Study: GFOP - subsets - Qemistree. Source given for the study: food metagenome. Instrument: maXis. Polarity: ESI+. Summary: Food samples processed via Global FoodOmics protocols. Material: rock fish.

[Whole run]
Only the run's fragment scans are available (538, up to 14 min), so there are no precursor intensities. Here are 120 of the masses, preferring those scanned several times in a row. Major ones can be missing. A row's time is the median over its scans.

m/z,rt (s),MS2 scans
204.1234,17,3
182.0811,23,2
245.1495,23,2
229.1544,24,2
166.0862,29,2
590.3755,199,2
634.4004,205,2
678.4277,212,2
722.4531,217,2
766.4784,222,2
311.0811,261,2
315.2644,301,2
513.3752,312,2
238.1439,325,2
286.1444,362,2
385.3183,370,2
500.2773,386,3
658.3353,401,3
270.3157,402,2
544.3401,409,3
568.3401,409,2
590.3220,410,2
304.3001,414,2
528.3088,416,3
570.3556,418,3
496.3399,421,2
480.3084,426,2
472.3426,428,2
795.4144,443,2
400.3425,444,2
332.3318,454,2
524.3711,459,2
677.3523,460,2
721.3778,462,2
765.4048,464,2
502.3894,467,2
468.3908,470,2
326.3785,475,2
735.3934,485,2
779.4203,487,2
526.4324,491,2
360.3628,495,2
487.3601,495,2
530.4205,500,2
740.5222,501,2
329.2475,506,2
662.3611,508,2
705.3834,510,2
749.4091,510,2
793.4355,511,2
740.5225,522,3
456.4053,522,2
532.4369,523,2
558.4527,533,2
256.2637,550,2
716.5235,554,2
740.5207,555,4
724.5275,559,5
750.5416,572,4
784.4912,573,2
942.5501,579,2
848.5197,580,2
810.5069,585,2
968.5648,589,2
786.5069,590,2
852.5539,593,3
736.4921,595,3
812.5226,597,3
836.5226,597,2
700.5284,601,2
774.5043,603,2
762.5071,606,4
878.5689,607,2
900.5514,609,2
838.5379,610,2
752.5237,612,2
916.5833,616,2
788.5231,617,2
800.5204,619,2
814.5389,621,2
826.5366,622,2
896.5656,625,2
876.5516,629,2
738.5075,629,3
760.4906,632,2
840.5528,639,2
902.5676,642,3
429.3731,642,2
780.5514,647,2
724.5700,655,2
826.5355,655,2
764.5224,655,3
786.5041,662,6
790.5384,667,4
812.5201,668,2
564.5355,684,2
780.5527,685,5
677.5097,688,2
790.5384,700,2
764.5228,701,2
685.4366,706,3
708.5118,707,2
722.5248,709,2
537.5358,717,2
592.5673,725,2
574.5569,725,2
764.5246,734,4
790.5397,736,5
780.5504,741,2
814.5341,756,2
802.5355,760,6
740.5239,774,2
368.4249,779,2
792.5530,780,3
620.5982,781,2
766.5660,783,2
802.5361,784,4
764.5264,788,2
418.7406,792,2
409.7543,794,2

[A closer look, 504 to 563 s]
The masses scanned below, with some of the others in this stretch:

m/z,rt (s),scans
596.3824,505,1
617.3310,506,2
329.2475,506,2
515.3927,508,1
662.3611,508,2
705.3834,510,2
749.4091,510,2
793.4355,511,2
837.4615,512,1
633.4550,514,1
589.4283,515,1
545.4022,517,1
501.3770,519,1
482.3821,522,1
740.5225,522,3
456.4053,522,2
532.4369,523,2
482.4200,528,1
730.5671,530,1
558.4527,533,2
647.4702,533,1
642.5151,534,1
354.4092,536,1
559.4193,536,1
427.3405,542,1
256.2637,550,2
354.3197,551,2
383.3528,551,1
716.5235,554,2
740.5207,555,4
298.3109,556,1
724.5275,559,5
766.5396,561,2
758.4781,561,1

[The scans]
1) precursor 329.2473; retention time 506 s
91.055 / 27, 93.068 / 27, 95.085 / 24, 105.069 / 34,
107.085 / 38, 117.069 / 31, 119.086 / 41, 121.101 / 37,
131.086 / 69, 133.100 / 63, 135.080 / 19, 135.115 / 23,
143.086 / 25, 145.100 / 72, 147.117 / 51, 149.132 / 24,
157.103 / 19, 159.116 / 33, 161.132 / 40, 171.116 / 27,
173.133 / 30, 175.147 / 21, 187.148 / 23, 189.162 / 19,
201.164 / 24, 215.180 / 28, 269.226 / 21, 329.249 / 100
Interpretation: The ion is C22H33O2+. Confidence 1.00.
Assigned peaks: 91.055 = C7H7+ | 95.085 = C7H11+ | 105.069 = C8H9+ | 107.085 = C8H11+ | 117.069 = C9H9+ | 119.086 = C9H11+ | 121.101 = C9H13+ | 131.086 = C10H11+ (C12H22O2 lost) | 133.100 = C10H13+ (C12H20O2 lost) | 135.080 = C9H11O+ (C13H22O lost) | 143.086 = C11H11+ (C11H22O2 lost) | 145.100 = C11H13+ (C11H20O2 lost) | 147.117 = C11H15+ (C11H18O2 lost) | 149.132 = C11H17+ (C11H16O2 lost) | 159.116 = C12H15+ (C10H18O2 lost) | 161.132 = C12H17+ (C10H16O2 lost) | 171.116 = C13H15+ (C9H18O2 lost) | 173.133 = C13H17+ (C9H16O2 lost) | 187.148 = C14H19+ (C8H14O2 lost) | 269.226 = C20H29+ (C2H4O2 lost) | 329.249 = C22H33O2+ precursor

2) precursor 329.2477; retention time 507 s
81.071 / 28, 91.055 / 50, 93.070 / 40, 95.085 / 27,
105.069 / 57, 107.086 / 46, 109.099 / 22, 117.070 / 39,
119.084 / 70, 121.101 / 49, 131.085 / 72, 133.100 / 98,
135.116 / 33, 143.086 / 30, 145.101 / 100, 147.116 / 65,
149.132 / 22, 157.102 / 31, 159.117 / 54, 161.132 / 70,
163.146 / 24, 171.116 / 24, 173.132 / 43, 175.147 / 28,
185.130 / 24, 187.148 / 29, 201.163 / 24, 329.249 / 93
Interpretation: Ranked ion formulas (unconfirmed): C22H33O2+, score 0.91. Assuming C22H33O2+: fragments: 201.163 C15H21+, 187.148 C14H19+, 175.147 C13H19+, 173.132 C13H17+, 171.116 C13H15+, 161.132 C12H17+, 159.117 C12H15+, 157.102 C12H13+, 149.132 C11H17+, 147.116 C11H15+, 145.101 C11H13+, 143.086 C11H11+, 135.116 C10H15+, 133.100 C10H13+, 131.085 C10H11+, 121.101 C9H13+, 119.084 C9H11+, 117.070 C9H9+, 107.086 C8H11+, 105.069 C8H9+, 95.085 C7H11+, 93.070 C7H9+, 91.055 C7H7+. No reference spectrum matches.

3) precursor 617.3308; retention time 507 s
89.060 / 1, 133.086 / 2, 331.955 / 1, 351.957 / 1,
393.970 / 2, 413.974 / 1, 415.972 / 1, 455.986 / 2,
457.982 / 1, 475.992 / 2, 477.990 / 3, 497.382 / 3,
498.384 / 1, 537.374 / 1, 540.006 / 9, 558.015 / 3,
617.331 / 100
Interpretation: Precursor loses SO3 to 537.374. By mass alone: 133.086 C6H13O3+, 89.060 C4H9O2+. Commonly read as 133.086 (polyethylene glycol unit), though other structures fit. No confident formula. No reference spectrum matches.

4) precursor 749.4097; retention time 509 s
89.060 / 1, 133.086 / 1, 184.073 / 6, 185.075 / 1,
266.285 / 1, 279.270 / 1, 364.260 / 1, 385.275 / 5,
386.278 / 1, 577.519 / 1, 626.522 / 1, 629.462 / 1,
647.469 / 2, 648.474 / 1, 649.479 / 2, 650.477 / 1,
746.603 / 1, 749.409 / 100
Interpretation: By mass alone: 133.086 C6H13O3+, 89.060 C4H9O2+. No confident formula. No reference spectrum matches.

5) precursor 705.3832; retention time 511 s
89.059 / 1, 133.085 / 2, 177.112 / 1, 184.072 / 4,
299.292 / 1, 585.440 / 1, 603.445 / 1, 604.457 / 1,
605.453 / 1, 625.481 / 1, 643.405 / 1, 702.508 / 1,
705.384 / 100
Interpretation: By mass alone: 133.085 C6H13O3+, 89.059 C4H9O2+. Commonly read as 133.085 (polyethylene glycol unit), 89.059 (polyethylene glycol unit), though other structures fit. No confident formula. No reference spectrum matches.

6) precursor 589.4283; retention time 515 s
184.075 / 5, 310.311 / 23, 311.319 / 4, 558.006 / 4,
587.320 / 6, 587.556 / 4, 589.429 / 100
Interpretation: Best ion formula, uncertain: C30H62NaO9+. Another ion of the same compound would help confirm this.

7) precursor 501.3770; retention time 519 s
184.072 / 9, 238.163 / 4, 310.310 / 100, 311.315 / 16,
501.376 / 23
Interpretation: Best ion formula, uncertain: C26H54NaO7+. Another ion of the same compound would help confirm this.

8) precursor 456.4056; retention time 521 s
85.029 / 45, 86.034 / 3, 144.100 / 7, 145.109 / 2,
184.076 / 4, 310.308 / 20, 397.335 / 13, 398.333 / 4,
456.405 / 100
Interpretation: The ion is C27H54NO4+. Confidence 0.98. Class: Fatty Acyls. This scan alone may not settle the call.
Assigned peaks: 85.029 = C4H5O2+ | 456.405 = C27H54NO4+ precursor

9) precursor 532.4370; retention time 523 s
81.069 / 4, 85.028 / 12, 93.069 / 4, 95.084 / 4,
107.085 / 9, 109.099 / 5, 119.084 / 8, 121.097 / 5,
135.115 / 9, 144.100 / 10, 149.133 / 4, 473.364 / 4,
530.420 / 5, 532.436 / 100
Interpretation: Best ion formula, uncertain: C33H58NO4+.

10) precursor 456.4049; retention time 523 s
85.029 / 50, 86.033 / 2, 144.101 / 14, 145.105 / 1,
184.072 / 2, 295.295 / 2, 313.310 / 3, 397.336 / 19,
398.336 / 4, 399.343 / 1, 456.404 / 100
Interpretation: The ion is C27H54NO4+. Confidence 1.00.
Assigned peaks: 85.029 = C4H5O2+ | 144.101 = C7H14NO2+ | 313.310 = C20H41O2+ (C7H13NO2 lost) | 456.404 = C27H54NO4+ precursor

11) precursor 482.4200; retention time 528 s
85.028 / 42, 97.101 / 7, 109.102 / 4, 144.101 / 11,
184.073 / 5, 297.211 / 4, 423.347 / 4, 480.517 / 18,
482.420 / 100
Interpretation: Level 3: CAR 22:1 | C29H55NO4 | [M+H]+.
Assigned peaks: 85.028 = C4H5O2+ | 97.101 = C7H13+ | 144.101 = C7H14NO2+ | 423.347 = C26H47O4+ (C3H9N lost) | 482.420 = C29H56NO4+ precursor

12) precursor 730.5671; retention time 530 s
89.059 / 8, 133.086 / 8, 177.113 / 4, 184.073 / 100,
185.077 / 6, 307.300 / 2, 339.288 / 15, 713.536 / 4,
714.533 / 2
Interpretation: By mass alone: 133.086 C6H13O3+, 89.059 C4H9O2+. No confident formula. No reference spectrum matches.

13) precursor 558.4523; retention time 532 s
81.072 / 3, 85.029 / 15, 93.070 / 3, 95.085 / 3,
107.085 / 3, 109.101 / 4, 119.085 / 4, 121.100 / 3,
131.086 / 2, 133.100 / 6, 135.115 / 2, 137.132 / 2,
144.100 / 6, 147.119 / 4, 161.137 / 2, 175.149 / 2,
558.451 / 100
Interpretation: By mass alone: 137.132 C10H17+, 131.086 C10H11+, 119.085 C9H11+, 109.101 C8H13+, 107.085 C8H11+, 93.070 C7H9+, 85.029 C4H5O2+. No confident formula. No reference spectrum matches.

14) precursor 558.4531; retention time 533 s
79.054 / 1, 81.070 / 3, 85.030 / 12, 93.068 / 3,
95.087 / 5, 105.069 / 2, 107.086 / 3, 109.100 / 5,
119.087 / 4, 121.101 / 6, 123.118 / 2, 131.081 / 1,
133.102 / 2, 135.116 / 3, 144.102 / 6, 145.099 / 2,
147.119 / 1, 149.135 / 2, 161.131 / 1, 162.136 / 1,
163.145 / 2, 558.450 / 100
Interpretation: By mass alone: 161.131 C12H17+, 144.102 C7H14NO2+, 135.116 C10H15+, 133.102 C10H13+, 131.081 C5H11N2O2+, 121.101 C9H13+, 107.086 C8H11+, 81.070 C6H9+, 79.054 C6H7+. No confident formula. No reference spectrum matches.

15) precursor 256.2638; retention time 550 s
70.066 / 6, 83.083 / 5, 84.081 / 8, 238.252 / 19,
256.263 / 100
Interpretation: C16H34NO+; most likely C16H33NO as [M+H]+. No structure assigned. Confidence 0.83.
Assigned peaks: 70.066 = C4H8N+ (C12H26O lost) | 84.081 = C5H10N+ (C11H24O lost) | 238.252 = C16H32N+ (H2O lost) | 256.263 = C16H34NO+ precursor

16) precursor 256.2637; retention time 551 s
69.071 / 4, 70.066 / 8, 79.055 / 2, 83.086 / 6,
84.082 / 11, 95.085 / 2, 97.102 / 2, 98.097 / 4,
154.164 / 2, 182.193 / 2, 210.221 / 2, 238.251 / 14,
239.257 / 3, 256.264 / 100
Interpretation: The ion is C16H34NO+. This scan alone may not settle the call.

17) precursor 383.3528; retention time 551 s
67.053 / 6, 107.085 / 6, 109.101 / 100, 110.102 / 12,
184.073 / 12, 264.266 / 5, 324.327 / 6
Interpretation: C24H47O3+; most likely C24H46O3 as [M+H]+. No structure assigned. Confidence 0.96.
Assigned peaks: 67.053 = C5H7+ | 107.085 = C8H11+ | 109.101 = C8H13+

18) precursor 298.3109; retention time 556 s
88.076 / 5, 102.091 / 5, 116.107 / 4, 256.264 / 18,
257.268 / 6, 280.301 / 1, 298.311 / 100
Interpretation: The ion is C19H40NO+. This scan alone may not settle the call.

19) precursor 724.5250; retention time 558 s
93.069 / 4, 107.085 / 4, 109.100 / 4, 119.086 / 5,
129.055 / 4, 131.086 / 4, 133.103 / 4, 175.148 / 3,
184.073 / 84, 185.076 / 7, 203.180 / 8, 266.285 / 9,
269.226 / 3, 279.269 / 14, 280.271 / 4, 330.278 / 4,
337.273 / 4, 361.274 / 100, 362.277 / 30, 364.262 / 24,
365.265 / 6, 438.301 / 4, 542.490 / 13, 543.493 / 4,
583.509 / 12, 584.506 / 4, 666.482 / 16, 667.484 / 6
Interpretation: The ion is C41H75NO7P+. Confidence 0.99. Class: Glycerophospholipids.
Assigned peaks: 109.100 = C8H13+ | 119.086 = C9H11+ | 131.086 = C10H11+ | 203.180 = C15H23+ | 266.285 = C18H36N+ | 330.278 = C22H36NO+ | 361.274 = C23H37O3+ | 364.262 = C25H34NO+ | 542.490 = C36H64NO2+ (C5H11O5P lost) | 583.509 = C39H67O3+ (C2H8NO4P lost) | 666.482 = C38H69NO6P+ (C3H6O lost)

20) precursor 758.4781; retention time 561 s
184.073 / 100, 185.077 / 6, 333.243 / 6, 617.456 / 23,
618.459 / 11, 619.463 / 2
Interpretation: Precursor ion composition C43H69NO8P+; no structure assigned.
Assigned peaks: 617.456 = C41H61O4+ (C2H8NO4P lost)

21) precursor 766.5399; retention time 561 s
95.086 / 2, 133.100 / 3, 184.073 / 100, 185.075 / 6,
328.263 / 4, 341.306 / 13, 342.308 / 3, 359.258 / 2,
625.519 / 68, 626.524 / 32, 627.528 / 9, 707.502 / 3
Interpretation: The ion is C43H77NO8P+. Confidence 0.99. Class: Glycerophospholipids.
Assigned peaks: 341.306 = C24H39N+• | 625.519 = C41H69O4+ (C2H8NO4P lost)

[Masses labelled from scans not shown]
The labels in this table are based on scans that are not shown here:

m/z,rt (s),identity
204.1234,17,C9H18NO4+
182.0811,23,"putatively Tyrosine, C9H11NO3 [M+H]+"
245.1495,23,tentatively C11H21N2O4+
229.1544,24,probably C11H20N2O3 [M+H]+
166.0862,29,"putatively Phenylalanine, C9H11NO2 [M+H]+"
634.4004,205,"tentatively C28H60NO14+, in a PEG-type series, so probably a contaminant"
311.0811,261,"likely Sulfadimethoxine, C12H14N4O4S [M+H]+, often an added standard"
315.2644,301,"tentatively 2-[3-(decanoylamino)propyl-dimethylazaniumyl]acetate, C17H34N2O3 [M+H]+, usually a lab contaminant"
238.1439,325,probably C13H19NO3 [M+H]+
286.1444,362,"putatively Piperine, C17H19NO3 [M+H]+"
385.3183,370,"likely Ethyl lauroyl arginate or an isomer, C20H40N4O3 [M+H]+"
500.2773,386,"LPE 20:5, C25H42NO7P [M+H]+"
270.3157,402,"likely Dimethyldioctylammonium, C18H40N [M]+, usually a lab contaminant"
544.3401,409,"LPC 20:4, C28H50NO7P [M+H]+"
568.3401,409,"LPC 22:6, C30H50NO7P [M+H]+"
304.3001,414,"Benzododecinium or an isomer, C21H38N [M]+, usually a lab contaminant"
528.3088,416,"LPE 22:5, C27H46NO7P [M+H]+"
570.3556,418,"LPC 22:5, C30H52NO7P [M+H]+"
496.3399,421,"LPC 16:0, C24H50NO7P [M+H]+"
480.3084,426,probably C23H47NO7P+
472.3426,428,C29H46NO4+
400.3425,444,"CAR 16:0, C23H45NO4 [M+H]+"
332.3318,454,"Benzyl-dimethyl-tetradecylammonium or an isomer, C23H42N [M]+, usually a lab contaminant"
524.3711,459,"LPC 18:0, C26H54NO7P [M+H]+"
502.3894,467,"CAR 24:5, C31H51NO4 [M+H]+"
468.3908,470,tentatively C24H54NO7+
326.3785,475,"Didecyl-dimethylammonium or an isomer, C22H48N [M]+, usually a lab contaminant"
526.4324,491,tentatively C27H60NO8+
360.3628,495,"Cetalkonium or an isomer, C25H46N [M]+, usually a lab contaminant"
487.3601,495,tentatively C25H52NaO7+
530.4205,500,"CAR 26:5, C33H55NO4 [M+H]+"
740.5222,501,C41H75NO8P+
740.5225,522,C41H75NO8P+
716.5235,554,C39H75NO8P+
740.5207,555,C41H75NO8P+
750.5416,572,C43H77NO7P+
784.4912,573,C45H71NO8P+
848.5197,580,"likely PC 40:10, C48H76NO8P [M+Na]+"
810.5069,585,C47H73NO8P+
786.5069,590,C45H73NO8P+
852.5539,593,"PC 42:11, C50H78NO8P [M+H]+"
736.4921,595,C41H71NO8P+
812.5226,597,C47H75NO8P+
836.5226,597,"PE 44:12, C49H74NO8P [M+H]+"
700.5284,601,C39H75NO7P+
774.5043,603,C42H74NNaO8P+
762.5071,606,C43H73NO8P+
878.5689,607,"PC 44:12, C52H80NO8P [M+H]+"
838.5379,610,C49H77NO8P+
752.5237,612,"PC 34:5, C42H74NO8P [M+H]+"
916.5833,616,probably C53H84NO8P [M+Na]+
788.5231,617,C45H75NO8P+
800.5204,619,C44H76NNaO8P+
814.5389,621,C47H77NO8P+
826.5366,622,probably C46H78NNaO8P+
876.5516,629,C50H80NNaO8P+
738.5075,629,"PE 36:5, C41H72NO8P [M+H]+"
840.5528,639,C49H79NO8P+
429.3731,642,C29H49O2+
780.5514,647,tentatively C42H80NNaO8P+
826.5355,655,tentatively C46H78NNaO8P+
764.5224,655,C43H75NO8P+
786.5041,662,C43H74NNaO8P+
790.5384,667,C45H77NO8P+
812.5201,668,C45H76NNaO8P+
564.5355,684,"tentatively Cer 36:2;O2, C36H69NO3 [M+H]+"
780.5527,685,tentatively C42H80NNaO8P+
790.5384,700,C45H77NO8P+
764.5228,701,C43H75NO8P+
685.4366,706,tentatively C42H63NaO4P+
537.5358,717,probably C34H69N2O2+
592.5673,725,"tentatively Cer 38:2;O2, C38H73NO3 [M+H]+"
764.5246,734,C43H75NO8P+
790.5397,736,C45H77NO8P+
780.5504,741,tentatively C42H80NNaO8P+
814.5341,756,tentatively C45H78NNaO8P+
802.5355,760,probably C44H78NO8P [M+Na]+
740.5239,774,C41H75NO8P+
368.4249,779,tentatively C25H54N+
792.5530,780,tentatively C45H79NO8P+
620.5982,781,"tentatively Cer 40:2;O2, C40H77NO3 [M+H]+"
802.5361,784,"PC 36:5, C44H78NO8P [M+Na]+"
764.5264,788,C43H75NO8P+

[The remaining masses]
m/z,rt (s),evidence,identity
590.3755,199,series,"probably a PEG-type polymer or detergent, one of a series 44.026 Da apart in neutral mass"
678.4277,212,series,"probably a PEG-type polymer or detergent, one of a series 44.026 Da apart in neutral mass"
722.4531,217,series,"probably a PEG-type polymer or detergent, one of a series 44.026 Da apart in neutral mass"
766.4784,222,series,"probably a PEG-type polymer or detergent, one of a series 44.026 Da apart in neutral mass"
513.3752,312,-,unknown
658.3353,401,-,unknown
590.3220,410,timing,probably [M+Na]+ of the molecule that gives 568.3401 (LPC 22:6)
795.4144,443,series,"probably a PEG-type polymer or detergent, one of a series 44.026 Da apart in neutral mass"
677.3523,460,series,"probably a PEG-type polymer or detergent, one of a series 44.026 Da apart in neutral mass"
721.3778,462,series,"probably a PEG-type polymer or detergent, one of a series 44.026 Da apart in neutral mass"
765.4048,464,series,"probably a PEG-type polymer or detergent, one of a series 44.026 Da apart in neutral mass"
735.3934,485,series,"probably a PEG-type polymer or detergent, one of a series 44.026 Da apart in neutral mass"
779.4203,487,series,"probably a PEG-type polymer or detergent, one of a series 44.026 Da apart in neutral mass"
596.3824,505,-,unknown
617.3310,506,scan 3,unknown
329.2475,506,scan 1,C22H33O2+
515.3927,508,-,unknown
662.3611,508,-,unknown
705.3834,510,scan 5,unknown
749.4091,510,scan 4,unknown
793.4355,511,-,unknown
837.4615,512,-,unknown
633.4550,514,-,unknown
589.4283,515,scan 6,tentatively C30H62NaO9+
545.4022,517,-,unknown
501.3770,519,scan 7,tentatively C26H54NaO7+
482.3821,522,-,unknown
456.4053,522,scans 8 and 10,probably C27H54NO4+
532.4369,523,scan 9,tentatively C33H58NO4+
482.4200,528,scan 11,"CAR 22:1, C29H55NO4 [M+H]+"
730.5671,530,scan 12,unknown
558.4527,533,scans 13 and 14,unknown
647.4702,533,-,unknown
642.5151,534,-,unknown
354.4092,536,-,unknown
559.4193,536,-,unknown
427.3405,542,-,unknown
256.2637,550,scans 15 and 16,probably C16H33NO [M+H]+
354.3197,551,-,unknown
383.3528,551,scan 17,probably C24H46O3 [M+H]+
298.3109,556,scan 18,probably C19H40NO+
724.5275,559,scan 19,C41H75NO7P+
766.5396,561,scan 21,C43H77NO8P+
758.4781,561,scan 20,C43H69NO8P+
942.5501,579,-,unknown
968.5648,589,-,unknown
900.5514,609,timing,probably [M+Na]+ of the molecule that gives 878.5689 (PC 44:12)
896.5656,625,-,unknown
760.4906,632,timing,probably [M+Na]+ of the molecule that gives 738.5075 (PE 36:5)
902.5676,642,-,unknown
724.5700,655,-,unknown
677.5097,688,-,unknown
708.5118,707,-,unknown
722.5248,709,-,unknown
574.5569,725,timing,probably [M+H-H2O]+ of the molecule that gives 592.5673 (tentatively Cer 38:2;O2)
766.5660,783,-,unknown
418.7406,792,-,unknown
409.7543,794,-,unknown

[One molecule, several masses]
- At 409 s, 2 masses probably come from one molecule, LPC 22:6 (C30H50NO7P): 568.3401 [M+H]+ and 590.3220 [M+Na]+.
- At 607 s, 2 masses probably come from one molecule, PC 44:12 (C52H80NO8P): 878.5689 [M+H]+ and 900.5514 [M+Na]+.
- At 629 s, 2 masses probably come from one molecule, PE 36:5 (C41H72NO8P): 738.5075 [M+H]+ and 760.4906 [M+Na]+.
- At 725 s, 2 masses probably come from one molecule, tentatively Cer 38:2;O2 (C38H73NO3): 592.5673 [M+H]+ and 574.5569 [M+H-H2O]+.